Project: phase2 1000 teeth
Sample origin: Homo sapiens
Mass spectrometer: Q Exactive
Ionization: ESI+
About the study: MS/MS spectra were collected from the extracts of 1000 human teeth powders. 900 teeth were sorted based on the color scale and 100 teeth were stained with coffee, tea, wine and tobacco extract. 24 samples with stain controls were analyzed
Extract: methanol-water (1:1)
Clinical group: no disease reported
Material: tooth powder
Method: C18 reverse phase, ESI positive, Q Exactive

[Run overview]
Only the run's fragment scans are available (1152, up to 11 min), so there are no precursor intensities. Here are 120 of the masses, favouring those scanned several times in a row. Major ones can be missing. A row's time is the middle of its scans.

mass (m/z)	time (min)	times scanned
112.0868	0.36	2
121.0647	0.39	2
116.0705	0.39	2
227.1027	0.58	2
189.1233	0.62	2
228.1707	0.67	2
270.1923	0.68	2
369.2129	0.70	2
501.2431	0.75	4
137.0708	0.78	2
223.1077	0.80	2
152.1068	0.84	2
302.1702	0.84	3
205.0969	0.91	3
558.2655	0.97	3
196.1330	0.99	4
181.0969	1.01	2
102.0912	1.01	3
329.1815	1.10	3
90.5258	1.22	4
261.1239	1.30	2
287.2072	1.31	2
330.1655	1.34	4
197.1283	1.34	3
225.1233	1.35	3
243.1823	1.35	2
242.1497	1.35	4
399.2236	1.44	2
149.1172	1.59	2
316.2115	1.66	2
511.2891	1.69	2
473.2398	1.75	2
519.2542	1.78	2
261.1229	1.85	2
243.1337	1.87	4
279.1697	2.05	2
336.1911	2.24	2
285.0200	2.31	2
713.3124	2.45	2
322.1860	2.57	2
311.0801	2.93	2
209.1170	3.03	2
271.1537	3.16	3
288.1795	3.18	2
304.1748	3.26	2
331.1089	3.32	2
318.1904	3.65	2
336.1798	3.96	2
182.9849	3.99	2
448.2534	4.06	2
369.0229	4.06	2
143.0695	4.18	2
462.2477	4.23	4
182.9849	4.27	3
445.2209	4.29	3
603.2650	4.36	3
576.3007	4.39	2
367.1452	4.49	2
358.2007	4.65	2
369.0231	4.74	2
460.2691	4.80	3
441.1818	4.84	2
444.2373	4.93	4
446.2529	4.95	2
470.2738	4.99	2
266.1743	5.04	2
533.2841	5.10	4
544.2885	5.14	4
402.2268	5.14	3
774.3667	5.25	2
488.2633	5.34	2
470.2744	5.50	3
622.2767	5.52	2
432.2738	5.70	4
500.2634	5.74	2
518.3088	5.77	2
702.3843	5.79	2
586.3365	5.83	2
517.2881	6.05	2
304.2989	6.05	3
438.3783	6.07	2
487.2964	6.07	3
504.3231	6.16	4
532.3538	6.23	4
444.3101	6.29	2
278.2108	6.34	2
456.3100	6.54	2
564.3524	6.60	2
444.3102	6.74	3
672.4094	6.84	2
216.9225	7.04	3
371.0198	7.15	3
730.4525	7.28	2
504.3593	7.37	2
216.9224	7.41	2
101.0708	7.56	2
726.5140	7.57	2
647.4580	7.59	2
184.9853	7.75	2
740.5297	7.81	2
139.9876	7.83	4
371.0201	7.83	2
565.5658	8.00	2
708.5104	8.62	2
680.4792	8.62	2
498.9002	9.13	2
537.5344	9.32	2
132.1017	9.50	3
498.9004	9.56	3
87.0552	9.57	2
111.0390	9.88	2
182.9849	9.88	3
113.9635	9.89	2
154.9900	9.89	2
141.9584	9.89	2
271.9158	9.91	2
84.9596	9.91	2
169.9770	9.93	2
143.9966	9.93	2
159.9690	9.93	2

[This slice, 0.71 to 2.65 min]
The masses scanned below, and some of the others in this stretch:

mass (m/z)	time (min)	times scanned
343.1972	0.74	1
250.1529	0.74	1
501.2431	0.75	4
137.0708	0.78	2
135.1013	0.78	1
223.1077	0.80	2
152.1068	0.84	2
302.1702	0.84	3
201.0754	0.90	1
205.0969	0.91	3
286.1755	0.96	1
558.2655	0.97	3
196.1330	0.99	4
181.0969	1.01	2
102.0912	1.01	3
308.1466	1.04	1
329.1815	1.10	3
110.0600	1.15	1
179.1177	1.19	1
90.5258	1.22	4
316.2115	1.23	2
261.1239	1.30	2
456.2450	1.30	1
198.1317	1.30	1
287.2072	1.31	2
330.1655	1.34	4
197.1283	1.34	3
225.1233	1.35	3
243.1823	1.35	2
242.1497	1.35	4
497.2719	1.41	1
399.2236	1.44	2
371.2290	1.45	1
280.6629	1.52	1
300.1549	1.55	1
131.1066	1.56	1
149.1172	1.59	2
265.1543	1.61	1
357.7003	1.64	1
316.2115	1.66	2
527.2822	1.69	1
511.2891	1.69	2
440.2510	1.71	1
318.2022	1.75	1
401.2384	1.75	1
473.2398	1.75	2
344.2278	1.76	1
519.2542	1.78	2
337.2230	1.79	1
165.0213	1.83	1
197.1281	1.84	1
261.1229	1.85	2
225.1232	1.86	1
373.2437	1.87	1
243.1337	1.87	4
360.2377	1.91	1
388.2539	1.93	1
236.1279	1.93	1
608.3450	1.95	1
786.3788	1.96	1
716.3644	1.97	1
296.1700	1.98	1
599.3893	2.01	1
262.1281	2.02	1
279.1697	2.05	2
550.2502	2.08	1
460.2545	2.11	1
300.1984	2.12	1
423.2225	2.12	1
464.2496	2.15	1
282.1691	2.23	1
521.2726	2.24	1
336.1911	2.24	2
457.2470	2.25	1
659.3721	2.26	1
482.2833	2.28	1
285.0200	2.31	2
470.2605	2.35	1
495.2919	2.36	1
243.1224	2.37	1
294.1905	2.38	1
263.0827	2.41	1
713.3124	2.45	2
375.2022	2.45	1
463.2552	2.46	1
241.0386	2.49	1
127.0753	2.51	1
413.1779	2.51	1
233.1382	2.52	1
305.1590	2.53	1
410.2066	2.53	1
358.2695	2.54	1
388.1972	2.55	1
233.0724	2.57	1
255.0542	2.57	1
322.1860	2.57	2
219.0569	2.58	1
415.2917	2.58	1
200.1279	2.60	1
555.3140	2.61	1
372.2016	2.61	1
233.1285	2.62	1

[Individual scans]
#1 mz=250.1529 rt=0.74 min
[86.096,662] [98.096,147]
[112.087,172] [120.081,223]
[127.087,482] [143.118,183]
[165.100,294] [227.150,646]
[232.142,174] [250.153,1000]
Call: Ion C11H21N3NaO2+, likely [M+Na]+ of C11H21N3O2; structure open. This ion alone may not settle the call. Confidence 0.71.
Assigned peaks:
- 86.096 C5H12N+
- 98.096 C6H12N+
- 112.087 C5H10N3+
- 120.081 C8H10N+
- 127.087 C6H11N2O+
- 143.118 C7H15N2O+
- 165.100 C7H14N2NaO+ (loss of C4H7NO)
- 232.142 C11H19N3NaO+ (loss of H2O)
- 250.153 C11H21N3NaO2+ (precursor)

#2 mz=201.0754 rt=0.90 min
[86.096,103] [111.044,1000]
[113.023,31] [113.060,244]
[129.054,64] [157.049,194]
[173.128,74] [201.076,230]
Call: Fragments with one fitting formula: 111.044 C6H7O2+. No formula scored well. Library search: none.

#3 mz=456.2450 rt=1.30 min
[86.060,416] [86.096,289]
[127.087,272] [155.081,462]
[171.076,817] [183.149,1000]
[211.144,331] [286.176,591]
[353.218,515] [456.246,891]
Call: Tentative composition C20H34N5O7+. Confidence 0.63.
Assigned peaks:
- 86.060 C4H8NO+
- 86.096 C5H12N+
- 127.087 C6H11N2O+
- 155.081 C7H11N2O2+
- 171.076 C7H11N2O3+
- 183.149 C10H19N2O+
- 211.144 C11H19N2O2+
- 286.176 C13H24N3O4+
- 353.218 C17H29N4O4+
- 456.246 C20H34N5O7+ (precursor)

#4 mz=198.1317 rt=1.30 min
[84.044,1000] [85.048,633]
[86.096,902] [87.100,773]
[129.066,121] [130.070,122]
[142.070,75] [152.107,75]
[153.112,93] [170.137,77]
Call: Ion formula C10H17N2O2+; adduct and structure open. Confidence 0.91. Class: Carboxylic acids and derivatives. What was isolated is the M+1 isotope of that ion.

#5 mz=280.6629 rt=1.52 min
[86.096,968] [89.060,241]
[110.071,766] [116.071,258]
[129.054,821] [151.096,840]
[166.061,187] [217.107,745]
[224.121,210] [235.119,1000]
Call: No formula scored well. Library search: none.

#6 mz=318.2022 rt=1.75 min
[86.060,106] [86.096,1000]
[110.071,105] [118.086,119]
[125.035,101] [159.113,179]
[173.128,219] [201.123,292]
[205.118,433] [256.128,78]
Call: Ion C14H28N3O5+, likely [M+H]+ of C14H27N3O5; structure open. Confidence 0.95. Class: Polypeptides.
Assigned peaks:
- 86.060 C4H8NO+
- 86.096 C5H12N+
- 110.071 C5H8N3+
- 118.086 C5H12NO2+
- 125.035 C5H5N2O2+
- 159.113 C7H15N2O2+
- 173.128 C8H17N2O2+
- 201.123 C9H17N2O3+
- 205.118 C8H17N2O4+
- 256.128 C11H18N3O4+
Ranked candidates for C14H27N3O5 [M+H]+:
- 44% Ile-Ser-Val, CCC(C)C(N)C(=O)NC(CO)C(=O)NC(C(=O)O)C(C)C
- 56% something else

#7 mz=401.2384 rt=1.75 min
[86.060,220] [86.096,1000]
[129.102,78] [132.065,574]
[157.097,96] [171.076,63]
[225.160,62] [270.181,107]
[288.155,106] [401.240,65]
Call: Ion C18H33N4O6+, likely [M+H]+ of C18H32N4O6; structure open. Confidence 0.96.
Assigned peaks:
- 86.060 C4H8NO+
- 86.096 C5H12N+
- 129.102 C6H13N2O+
- 132.065 C5H10NO3+
- 157.097 C7H13N2O2+
- 171.076 C7H11N2O3+
- 225.160 C12H21N2O2+
- 270.181 C13H24N3O3+
- 288.155 C12H22N3O5+
- 401.240 C18H33N4O6+ (precursor)

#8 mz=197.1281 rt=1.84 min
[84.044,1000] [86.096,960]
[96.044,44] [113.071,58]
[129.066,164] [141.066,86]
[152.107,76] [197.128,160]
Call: Ion formula C10H17N2O2+; adduct and structure open. Confidence 0.93. Class: Carboxylic acids and derivatives.
Assigned peaks:
- 84.044 C4H6NO+
- 86.096 C5H12N+
- 96.044 C5H6NO+
- 113.071 C5H9N2O+ (loss of C5H8O)
- 129.066 C5H9N2O2+ (loss of C5H8)
- 141.066 C6H9N2O2+ (loss of C4H8)
- 152.107 C9H14NO+ (loss of CH3NO)
- 197.128 C10H17N2O2+ (precursor)
Ranked candidates:
- 6% N-(2-hydroxy-3-methylbutyl)-5-oxopyrrolidine-2-carboxamide, CC(C)C(O)CNC(=O)C1CCC(=O)N1 as [M+H-H2O]+
- 6% Fasoracetam, O=C1CCC(C(=O)N2CCCCC2)N1 as [M+H]+
- 3% N-(3-hydroxypentyl)-5-oxopyrrolidine-2-carboxamide, CCC(O)CCNC(=O)C1CCC(=O)N1 as [M+H-H2O]+
- 85% something else

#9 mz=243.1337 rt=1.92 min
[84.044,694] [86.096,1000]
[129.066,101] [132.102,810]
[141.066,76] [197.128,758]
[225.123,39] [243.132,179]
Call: Ion formula C11H19N2O4+; adduct and structure open. Confidence 1.00. Class: Carboxylic acids and derivatives.
Assigned peaks:
- 84.044 C4H6NO+
- 86.096 C5H12N+
- 129.066 C5H9N2O2+
- 132.102 C6H14NO2+
- 141.066 C6H9N2O2+
- 197.128 C10H17N2O2+ (loss of CH2O2)
- 243.132 C11H19N2O4+ (precursor)

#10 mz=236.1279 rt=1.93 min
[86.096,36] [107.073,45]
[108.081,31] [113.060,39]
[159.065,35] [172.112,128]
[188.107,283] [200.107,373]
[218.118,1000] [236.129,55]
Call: Ion C13H18NO3+, likely [M+H]+ of C13H17NO3; structure open. Confidence 0.94.
Assigned peaks:
- 172.112 C12H14N+ (loss of CH2O2 + H2O)
- 188.107 C12H14NO+ (loss of CH4O2)
- 200.107 C13H14NO+ (loss of 2 H2O)
- 218.118 C13H16NO2+ (loss of H2O)
- 236.129 C13H18NO3+ (precursor)

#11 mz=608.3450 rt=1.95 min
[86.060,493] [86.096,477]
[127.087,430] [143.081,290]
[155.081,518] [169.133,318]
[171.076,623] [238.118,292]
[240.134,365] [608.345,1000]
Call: Fragments with one fitting formula: 171.076 C7H11N2O3+, 155.081 C7H11N2O2+, 143.081 C6H11N2O2+, 127.087 C6H11N2O+, 86.096 C5H12N+, 86.060 C4H8NO+. No formula scored well. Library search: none.

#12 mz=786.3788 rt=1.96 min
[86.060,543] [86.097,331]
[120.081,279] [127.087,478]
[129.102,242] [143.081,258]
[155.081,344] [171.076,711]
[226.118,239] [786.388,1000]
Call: Fragments with one fitting formula: 171.076 C7H11N2O3+, 155.081 C7H11N2O2+, 143.081 C6H11N2O2+, 127.087 C6H11N2O+, 120.081 C8H10N+, 86.097 C5H12N+, 86.060 C4H8NO+. No formula scored well. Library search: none.

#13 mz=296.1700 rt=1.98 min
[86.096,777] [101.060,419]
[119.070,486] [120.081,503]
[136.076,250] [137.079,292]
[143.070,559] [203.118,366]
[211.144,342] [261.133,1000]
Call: Tentative composition C12H26NO7+. A better scan would help confirm this. Confidence 0.77.
Assigned peaks:
- 86.096 C5H12N+
- 101.060 C5H9O2+
- 119.070 C5H11O3+
- 120.081 C8H10N+
- 136.076 C8H10NO+
- 143.070 C7H11O3+
- 261.133 C12H21O6+ (loss of H2O + NH3)

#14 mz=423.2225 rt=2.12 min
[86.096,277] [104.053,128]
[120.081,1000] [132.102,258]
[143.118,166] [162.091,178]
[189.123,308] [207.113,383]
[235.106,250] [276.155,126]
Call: Ion C20H31N4O6+, likely [M+H]+ of C20H30N4O6; structure open. Confidence 0.94. Class: Polypeptides.
Assigned peaks:
- 86.096 C5H12N+
- 120.081 C8H10N+
- 132.102 C6H14NO2+
- 143.118 C7H15N2O+
- 162.091 C10H12NO+
- 189.123 C8H17N2O3+
- 207.113 C11H15N2O2+
- 235.106 C12H15N2O3+
- 276.155 C11H22N3O5+

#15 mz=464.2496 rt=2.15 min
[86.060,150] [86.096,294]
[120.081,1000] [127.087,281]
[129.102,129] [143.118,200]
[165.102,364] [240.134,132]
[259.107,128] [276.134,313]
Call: Ion C22H34N5O6+, likely [M+H]+ of C22H33N5O6; structure open. Confidence 0.98. Class: Polypeptides.
Assigned peaks:
- 86.060 C4H8NO+
- 86.096 C5H12N+
- 120.081 C8H10N+
- 127.087 C6H11N2O+
- 129.102 C6H13N2O+
- 143.118 C7H15N2O+
- 165.102 C9H13N2O+
- 240.134 C11H18N3O3+
- 259.107 C14H15N2O3+
- 276.134 C14H18N3O3+

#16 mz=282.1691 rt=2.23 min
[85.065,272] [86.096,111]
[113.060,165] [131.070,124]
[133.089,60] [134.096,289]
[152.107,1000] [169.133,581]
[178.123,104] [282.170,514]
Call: Tentative composition C15H24NO4+. Confidence 0.65.
Assigned peaks:
- 85.065 C5H9O+
- 86.096 C5H12N+
- 113.060 C6H9O2+
- 131.070 C6H11O3+
- 134.096 C9H12N+
- 152.107 C9H14NO+
- 178.123 C11H16NO+
- 282.170 C15H24NO4+ (precursor)

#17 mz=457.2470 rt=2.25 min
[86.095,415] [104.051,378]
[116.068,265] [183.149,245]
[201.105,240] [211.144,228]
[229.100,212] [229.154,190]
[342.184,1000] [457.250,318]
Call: Ion C21H37N4O5S+, likely [M+H]+ of C21H36N4O5S; structure open. Confidence 0.99. Class: Polypeptides.
Assigned peaks:
- 183.149 C10H19N2O+
- 201.105 C9H17N2OS+
- 211.144 C11H19N2O2+
- 229.154 C11H21N2O3+
- 342.184 C16H28N3O3S+
- 457.250 C21H37N4O5S+ (precursor)
Ranked candidates for C21H36N4O5S [M+H]+:
- 9% CSCCC(N)C(=O)N1CCCC1C(=O)NC(CC(C)C)C(=O)N1CCCC1C(=O)O (in silico)
- 5% CCC(C)C(NC(=O)C1CCCN1C(=O)C(N)CCSC)C(=O)N1CCCC1C(=O)O (in silico)
- 86% something else

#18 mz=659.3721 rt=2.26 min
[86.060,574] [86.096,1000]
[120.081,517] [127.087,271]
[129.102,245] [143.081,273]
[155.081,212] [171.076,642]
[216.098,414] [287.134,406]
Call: Fragments with one fitting formula: 171.076 C7H11N2O3+, 143.081 C6H11N2O2+, 129.102 C6H13N2O+, 127.087 C6H11N2O+, 120.081 C8H10N+, 86.096 C5H12N+, 86.060 C4H8NO+. No formula scored well. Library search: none.

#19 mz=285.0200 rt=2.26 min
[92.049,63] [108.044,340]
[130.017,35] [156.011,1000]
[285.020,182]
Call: [M+H]+ of Sulfachloropyridazine (C10H9ClN4O2S); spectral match. Nc1ccc(S(=O)(=O)Nc2ccc(Cl)nn2)cc1. Class: Benzenoids > Benzene and substituted derivatives.
Assigned peaks:
- 92.049 C6H6N+ (piece *c1ccc(N)cc1)
- 108.044 C6H6NO+
- 130.017 C4H5ClN3+ (piece *Nc1ccc(Cl)nn1)
- 156.011 C6H6NO2S+ (piece *S(=O)(=O)c1ccc(N)cc1)
- 285.020 C10H10ClN4O2S+ (precursor)

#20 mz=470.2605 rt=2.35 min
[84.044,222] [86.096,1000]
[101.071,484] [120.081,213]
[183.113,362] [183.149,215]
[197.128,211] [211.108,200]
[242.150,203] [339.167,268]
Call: Ion C21H36N5O7+, likely [M+H]+ of C21H35N5O7; structure open. Confidence 0.88. Class: Polypeptides. A better scan would help confirm this.
Assigned peaks:
- 84.044 C4H6NO+
- 86.096 C5H12N+
- 101.071 C4H9N2O+
- 120.081 C8H10N+
- 183.113 C9H15N2O2+
- 183.149 C10H19N2O+
- 197.128 C10H17N2O2+
- 211.108 C10H15N2O3+
- 242.150 C11H20N3O3+
- 339.167 C15H23N4O5+

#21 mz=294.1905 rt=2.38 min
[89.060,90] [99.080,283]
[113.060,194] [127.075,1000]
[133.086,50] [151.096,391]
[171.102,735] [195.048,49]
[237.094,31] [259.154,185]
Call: Ion C13H28NO6+, likely [M+NH4]+ of C13H24O6; structure open. Confidence 0.99.
Assigned peaks:
- 89.060 C4H9O2+
- 99.080 C6H11O+
- 113.060 C6H9O2+
- 127.075 C7H11O2+
- 133.086 C6H13O3+
- 151.096 C6H15O4+
- 259.154 C13H23O5+ (loss of H2O + NH3)
Ranked candidates for C13H24O6 [M+NH4]+:
- 17% CC(=O)CCCCC(=O)OCCOCCOCCO (in silico)
- 83% something else

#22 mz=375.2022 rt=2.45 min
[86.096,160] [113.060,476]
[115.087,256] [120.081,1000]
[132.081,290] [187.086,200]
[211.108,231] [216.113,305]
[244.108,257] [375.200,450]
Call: Tentatively CC(C)CC(NC(=O)C(Cc1c[nH]c2ccccc12)NC(=O)CN)C(=O)O or a related isomer (C19H26N4O4, [M+H]+). Confidence 0.50.
Assigned peaks:
- 86.096 C5H12N+
- 113.060 C6H9O2+
- 115.087 C5H11N2O+
- 120.081 C8H10N+
- 132.081 C9H10N+
- 187.086 C11H11N2O+
- 211.108 C10H15N2O3+
- 216.113 C12H14N3O+
- 244.108 C13H14N3O2+
- 375.200 C19H27N4O4+ (precursor)

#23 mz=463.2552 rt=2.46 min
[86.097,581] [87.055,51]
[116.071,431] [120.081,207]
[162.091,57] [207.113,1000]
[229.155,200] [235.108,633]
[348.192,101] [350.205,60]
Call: Ion C23H35N4O6+, likely [M+H]+ of C23H34N4O6; structure open. Confidence 1.00. Class: Polypeptides.
Assigned peaks:
- 86.097 C5H12N+
- 87.055 C3H7N2O+
- 116.071 C5H10NO2+
- 120.081 C8H10N+
- 162.091 C10H12NO+
- 207.113 C11H15N2O2+
- 229.155 C11H21N2O3+
- 235.108 C12H15N2O3+
- 348.192 C18H26N3O4+
- 350.205 C18H28N3O4+
Ranked candidates for C23H34N4O6 [M+H]+:
- 7% CCC(C)C(NC(=O)C(Cc1ccccc1)NC(=O)C(N)CO)C(=O)N1CCCC1C(=O)O (in silico)
- 7% CC(C)CC(NC(=O)C(Cc1ccccc1)NC(=O)C(N)CO)C(=O)N1CCCC1C(=O)O (in silico)
- 86% something else

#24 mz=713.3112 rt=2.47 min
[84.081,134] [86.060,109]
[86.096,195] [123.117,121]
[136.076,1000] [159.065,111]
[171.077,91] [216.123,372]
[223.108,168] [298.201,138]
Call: Ion formula C34H45N6O11+; adduct and structure open. Confidence 0.91.
Assigned peaks:
- 84.081 C5H10N+
- 86.060 C4H8NO+
- 86.096 C5H12N+
- 123.117 C9H15+
- 136.076 C8H10NO+
- 159.065 C7H11O4+
- 171.077 C7H11N2O3+
- 223.108 C11H15N2O3+

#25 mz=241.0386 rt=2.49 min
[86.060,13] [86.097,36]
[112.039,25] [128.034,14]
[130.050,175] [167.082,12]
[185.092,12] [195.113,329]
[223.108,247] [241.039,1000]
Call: Fragments with one fitting formula: 112.039 C5H6NO2+. No formula scored well. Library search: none.

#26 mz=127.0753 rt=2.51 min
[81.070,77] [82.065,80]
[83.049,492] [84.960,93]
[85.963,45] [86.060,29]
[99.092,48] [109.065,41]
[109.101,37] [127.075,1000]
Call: Ion formula C7H11O2+; adduct and structure open. Confidence 0.97.
Assigned peaks:
- 81.070 C6H9+ (loss of CH2O2)
- 83.049 C5H7O+ (loss of C2H4O)
- 109.065 C7H9O+ (loss of H2O)
- 127.075 C7H11O2+ (precursor)
Ranked candidates for C7H10O2 [M+H]+:
- 6% ethenyl 3-methylbut-2-enoate, C=COC(=O)C=C(C)C
- 5% 6-heptynoic acid, C#CCCCCC(=O)O
- 89% something else

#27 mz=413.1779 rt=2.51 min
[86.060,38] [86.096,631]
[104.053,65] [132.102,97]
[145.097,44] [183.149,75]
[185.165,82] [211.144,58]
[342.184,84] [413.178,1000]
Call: Fragments with one fitting formula: 145.097 C6H13N2O2+, 86.096 C5H12N+, 86.060 C4H8NO+. No formula scored well. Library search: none.

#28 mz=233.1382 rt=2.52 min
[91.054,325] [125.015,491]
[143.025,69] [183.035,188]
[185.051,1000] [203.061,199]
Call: Ion formula C11H21O5+; adduct and structure open. A better scan would help confirm this.

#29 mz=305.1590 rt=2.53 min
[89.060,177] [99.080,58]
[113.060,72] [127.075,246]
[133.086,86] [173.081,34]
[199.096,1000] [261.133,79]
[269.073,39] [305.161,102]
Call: Tentative composition C14H25O7+. Confidence 0.82.
Assigned peaks:
- 89.060 C4H9O2+
- 99.080 C6H11O+
- 113.060 C6H9O2+
- 127.075 C7H11O2+
- 133.086 C6H13O3+
- 199.096 C10H15O4+
- 261.133 C12H21O6+ (loss of C2H4O)
- 305.161 C14H25O7+ (precursor)

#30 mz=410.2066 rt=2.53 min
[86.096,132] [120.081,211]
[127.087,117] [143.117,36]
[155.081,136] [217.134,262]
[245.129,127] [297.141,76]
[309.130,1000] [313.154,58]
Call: Ion formula C23H28N3O4+; adduct and structure open. A better scan would help confirm this.

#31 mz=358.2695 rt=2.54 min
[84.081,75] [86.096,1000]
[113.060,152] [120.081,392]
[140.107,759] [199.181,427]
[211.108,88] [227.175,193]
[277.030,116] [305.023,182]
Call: Ion C18H36N3O4+, likely [M+H]+ of C18H35N3O4; structure open. Confidence 0.73.
Assigned peaks:
- 84.081 C5H10N+
- 86.096 C5H12N+
- 113.060 C6H9O2+
- 120.081 C8H10N+
- 140.107 C8H14NO+
- 199.181 C11H23N2O+
- 227.175 C12H23N2O2+
Ranked candidates for C18H35N3O4 [M+H]+:
- 15% Leu-leu-leu, CC(C)CC(N)C(=O)NC(CC(C)C)C(=O)NC(CC(C)C)C(=O)O
- 10% Leu-Ile-Ile, CCC(C)C(NC(=O)C(NC(=O)C(N)CC(C)C)C(C)CC)C(=O)O
- 6% Leu-Leu-Ile, CCC(C)C(NC(=O)C(CC(C)C)NC(=O)C(N)CC(C)C)C(=O)O
- 5% Ile-Leu-Leu, CCC(C)C(N)C(=O)NC(CC(C)C)C(=O)NC(CC(C)C)C(=O)O
- 5% Ile-Ile-Ile, CCC(C)C(N)C(=O)NC(C(=O)NC(C(=O)O)C(C)CC)C(C)CC
- 59% something else

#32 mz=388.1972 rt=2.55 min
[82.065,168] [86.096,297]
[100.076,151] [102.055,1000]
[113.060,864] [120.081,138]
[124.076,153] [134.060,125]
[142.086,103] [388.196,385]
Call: Fragments with one fitting formula: 142.086 C7H12NO2+, 124.076 C7H10NO+, 120.081 C8H10N+, 113.060 C6H9O2+, 102.055 C4H8NO2+, 100.076 C5H10NO+, 86.096 C5H12N+, 82.065 C5H8N+. No formula scored well. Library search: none.

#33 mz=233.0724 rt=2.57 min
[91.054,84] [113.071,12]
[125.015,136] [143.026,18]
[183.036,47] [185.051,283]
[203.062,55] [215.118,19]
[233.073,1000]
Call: Ion C13H14O2P+, likely [M+H]+ of C13H13O2P; structure open. Confidence 0.76. Class: Benzene and substituted derivatives.
Assigned peaks:
- 143.026 C6H8O2P+ (loss of C7H6)
- 233.073 C13H14O2P+ (precursor)
Ranked candidates for C13H13O2P [M+H]+:
- 46% (Diphenylphosphoryl)methanol, O=P(CO)(c1ccccc1)c1ccccc1
- 54% something else

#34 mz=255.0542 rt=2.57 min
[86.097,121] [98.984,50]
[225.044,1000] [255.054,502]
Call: Comes out with scan 33, and the two masses fit one molecule, C13H13O2P, as [M+H]+ there and [M+Na]+ here. Without that clue: Likely siloxane background ion. Confidence 0.95.

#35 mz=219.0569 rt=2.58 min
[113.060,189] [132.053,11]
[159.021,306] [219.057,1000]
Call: Tentative composition C12H12O2P+.

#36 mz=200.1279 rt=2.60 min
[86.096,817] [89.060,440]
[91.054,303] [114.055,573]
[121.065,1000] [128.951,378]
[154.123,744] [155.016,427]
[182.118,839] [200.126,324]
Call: Ion formula C10H18NO3+; adduct and structure open. Confidence 1.00.
Assigned peaks:
- 86.096 C5H12N+
- 89.060 C4H9O2+
- 91.054 C7H7+
- 114.055 C5H8NO2+ (loss of C5H10O)
- 121.065 C8H9O+
- 154.123 C9H16NO+ (loss of CH2O2)
- 182.118 C10H16NO2+ (loss of H2O)
- 200.126 C10H18NO3+ (precursor)

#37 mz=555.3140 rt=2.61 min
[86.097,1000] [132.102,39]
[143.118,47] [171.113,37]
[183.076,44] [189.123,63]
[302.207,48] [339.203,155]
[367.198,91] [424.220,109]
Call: Ion C25H43N6O8+, likely [M+H]+ of C25H42N6O8; structure open. Confidence 0.74.
Assigned peaks:
- 86.097 C5H12N+
- 143.118 C7H15N2O+
- 183.076 C8H11N2O3+
- 189.123 C8H17N2O3+
- 302.207 C14H28N3O4+
- 339.203 C16H27N4O4+
- 367.198 C17H27N4O5+
- 424.220 C19H30N5O6+

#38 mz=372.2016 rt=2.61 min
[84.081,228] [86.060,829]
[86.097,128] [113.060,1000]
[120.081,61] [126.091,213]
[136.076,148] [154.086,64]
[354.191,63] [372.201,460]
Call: Precursor ion composition C18H30NO7+; no structure assigned.
Assigned peaks:
- 84.081 C5H10N+
- 86.060 C4H8NO+
- 86.097 C5H12N+
- 113.060 C6H9O2+
- 120.081 C8H10N+
- 126.091 C7H12NO+
- 136.076 C8H10NO+
- 154.086 C8H12NO2+
- 354.191 C18H28NO6+ (loss of H2O)
- 372.201 C18H30NO7+ (precursor)

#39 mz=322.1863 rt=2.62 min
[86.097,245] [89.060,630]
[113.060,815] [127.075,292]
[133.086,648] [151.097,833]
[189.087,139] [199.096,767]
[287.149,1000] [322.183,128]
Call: Tentative composition C14H28NO7+. Confidence 0.82.
Assigned peaks:
- 89.060 C4H9O2+
- 113.060 C6H9O2+
- 127.075 C7H11O2+
- 133.086 C6H13O3+
- 151.097 C6H15O4+
- 287.149 C14H23O6+ (loss of H2O + NH3)
- 322.183 C14H28NO7+ (precursor)

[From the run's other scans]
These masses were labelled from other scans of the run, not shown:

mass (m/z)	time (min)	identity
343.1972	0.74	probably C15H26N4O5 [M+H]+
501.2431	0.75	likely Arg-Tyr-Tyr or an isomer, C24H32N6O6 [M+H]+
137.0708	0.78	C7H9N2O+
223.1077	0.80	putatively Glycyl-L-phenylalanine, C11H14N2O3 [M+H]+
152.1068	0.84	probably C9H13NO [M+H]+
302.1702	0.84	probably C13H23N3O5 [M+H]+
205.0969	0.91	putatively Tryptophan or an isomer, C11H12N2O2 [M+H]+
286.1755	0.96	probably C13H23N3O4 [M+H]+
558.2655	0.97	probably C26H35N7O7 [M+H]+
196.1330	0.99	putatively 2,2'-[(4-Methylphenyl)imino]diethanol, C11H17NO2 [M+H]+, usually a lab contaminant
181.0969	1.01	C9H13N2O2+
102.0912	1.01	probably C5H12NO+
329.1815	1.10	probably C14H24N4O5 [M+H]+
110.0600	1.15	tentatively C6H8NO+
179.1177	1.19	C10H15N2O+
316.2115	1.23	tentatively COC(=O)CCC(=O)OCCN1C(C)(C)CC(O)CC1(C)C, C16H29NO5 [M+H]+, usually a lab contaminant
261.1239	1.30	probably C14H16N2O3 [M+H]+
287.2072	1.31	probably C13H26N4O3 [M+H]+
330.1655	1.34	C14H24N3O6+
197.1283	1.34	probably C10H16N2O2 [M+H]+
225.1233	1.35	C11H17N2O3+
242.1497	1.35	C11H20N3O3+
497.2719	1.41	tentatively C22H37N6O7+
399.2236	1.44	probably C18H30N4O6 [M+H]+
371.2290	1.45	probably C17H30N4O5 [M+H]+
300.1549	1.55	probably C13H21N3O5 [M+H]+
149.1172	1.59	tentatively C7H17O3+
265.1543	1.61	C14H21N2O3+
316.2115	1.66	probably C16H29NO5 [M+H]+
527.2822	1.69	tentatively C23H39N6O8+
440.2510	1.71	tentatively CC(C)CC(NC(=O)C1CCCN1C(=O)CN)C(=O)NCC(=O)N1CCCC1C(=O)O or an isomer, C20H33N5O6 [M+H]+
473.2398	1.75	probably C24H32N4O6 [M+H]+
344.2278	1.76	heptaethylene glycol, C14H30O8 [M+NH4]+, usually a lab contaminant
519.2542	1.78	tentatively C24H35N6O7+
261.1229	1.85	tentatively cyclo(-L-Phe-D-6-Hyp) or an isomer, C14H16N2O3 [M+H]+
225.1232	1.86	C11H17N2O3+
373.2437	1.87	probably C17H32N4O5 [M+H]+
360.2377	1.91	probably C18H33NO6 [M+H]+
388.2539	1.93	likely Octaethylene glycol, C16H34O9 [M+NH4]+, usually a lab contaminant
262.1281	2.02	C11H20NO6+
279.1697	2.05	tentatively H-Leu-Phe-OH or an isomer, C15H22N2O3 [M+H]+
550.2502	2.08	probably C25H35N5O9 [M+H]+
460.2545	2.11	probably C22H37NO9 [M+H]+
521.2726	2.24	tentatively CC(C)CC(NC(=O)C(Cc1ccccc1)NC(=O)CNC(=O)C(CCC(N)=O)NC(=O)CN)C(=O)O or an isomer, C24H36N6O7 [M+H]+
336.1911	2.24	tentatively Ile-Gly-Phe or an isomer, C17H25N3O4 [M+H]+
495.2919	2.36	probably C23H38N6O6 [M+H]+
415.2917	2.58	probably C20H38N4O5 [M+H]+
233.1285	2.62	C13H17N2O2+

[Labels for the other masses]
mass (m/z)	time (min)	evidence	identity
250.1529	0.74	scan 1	probably C11H21N3O2 [M+Na]+
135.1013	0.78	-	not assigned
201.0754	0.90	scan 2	not assigned
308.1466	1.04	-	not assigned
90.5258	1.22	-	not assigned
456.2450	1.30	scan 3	tentatively C20H34N5O7+
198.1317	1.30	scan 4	perhaps an isotope peak of C10H17N2O2+
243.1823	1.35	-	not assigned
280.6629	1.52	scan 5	not assigned
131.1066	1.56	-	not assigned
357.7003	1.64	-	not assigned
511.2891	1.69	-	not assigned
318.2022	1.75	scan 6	probably C14H27N3O5 [M+H]+
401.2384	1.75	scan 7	probably C18H32N4O6 [M+H]+
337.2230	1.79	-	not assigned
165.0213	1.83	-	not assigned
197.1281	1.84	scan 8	C10H17N2O2+
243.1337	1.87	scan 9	C11H19N2O4+
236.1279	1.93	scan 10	probably C13H17NO3 [M+H]+
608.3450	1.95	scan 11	not assigned
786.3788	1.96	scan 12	not assigned
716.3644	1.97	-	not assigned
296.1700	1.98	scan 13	tentatively C12H26NO7+
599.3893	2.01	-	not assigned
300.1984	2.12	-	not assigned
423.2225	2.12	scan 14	probably C20H30N4O6 [M+H]+
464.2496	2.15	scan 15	probably C22H33N5O6 [M+H]+
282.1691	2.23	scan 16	tentatively C15H24NO4+
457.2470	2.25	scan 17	probably C21H36N4O5S [M+H]+
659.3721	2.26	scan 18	not assigned
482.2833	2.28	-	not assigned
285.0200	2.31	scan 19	putatively Sulfachloropyridazine, C10H9ClN4O2S [M+H]+, often an added standard
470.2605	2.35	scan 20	probably C21H35N5O7 [M+H]+
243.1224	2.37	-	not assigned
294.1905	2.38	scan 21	probably C13H24O6 [M+NH4]+
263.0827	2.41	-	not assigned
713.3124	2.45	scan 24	C34H45N6O11+
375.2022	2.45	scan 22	tentatively CC(C)CC(NC(=O)C(Cc1c[nH]c2ccccc12)NC(=O)CN)C(=O)O or an isomer, C19H26N4O4 [M+H]+
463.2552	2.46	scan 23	probably C23H34N4O6 [M+H]+
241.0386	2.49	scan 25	not assigned
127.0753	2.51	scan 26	C7H11O2+
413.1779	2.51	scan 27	not assigned
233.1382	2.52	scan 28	probably C11H21O5+
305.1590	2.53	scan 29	tentatively C14H25O7+
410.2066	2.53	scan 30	probably C23H28N3O4+
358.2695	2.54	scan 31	probably C18H35N3O4 [M+H]+
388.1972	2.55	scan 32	not assigned
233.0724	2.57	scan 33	probably C13H13O2P [M+H]+
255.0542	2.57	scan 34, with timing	probably [M+Na]+ of the molecule that gives 233.0724 (C13H13O2P)
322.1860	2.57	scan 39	tentatively C14H28NO7+
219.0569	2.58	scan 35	tentatively C12H12O2P+
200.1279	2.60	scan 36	C10H18NO3+
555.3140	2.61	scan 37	probably C25H42N6O8 [M+H]+
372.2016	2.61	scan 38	C18H30NO7+

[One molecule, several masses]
- At 2.57 min, 2 masses probably come from one molecule, C13H13O2P: 233.0724 [M+H]+ and 255.0542 [M+Na]+.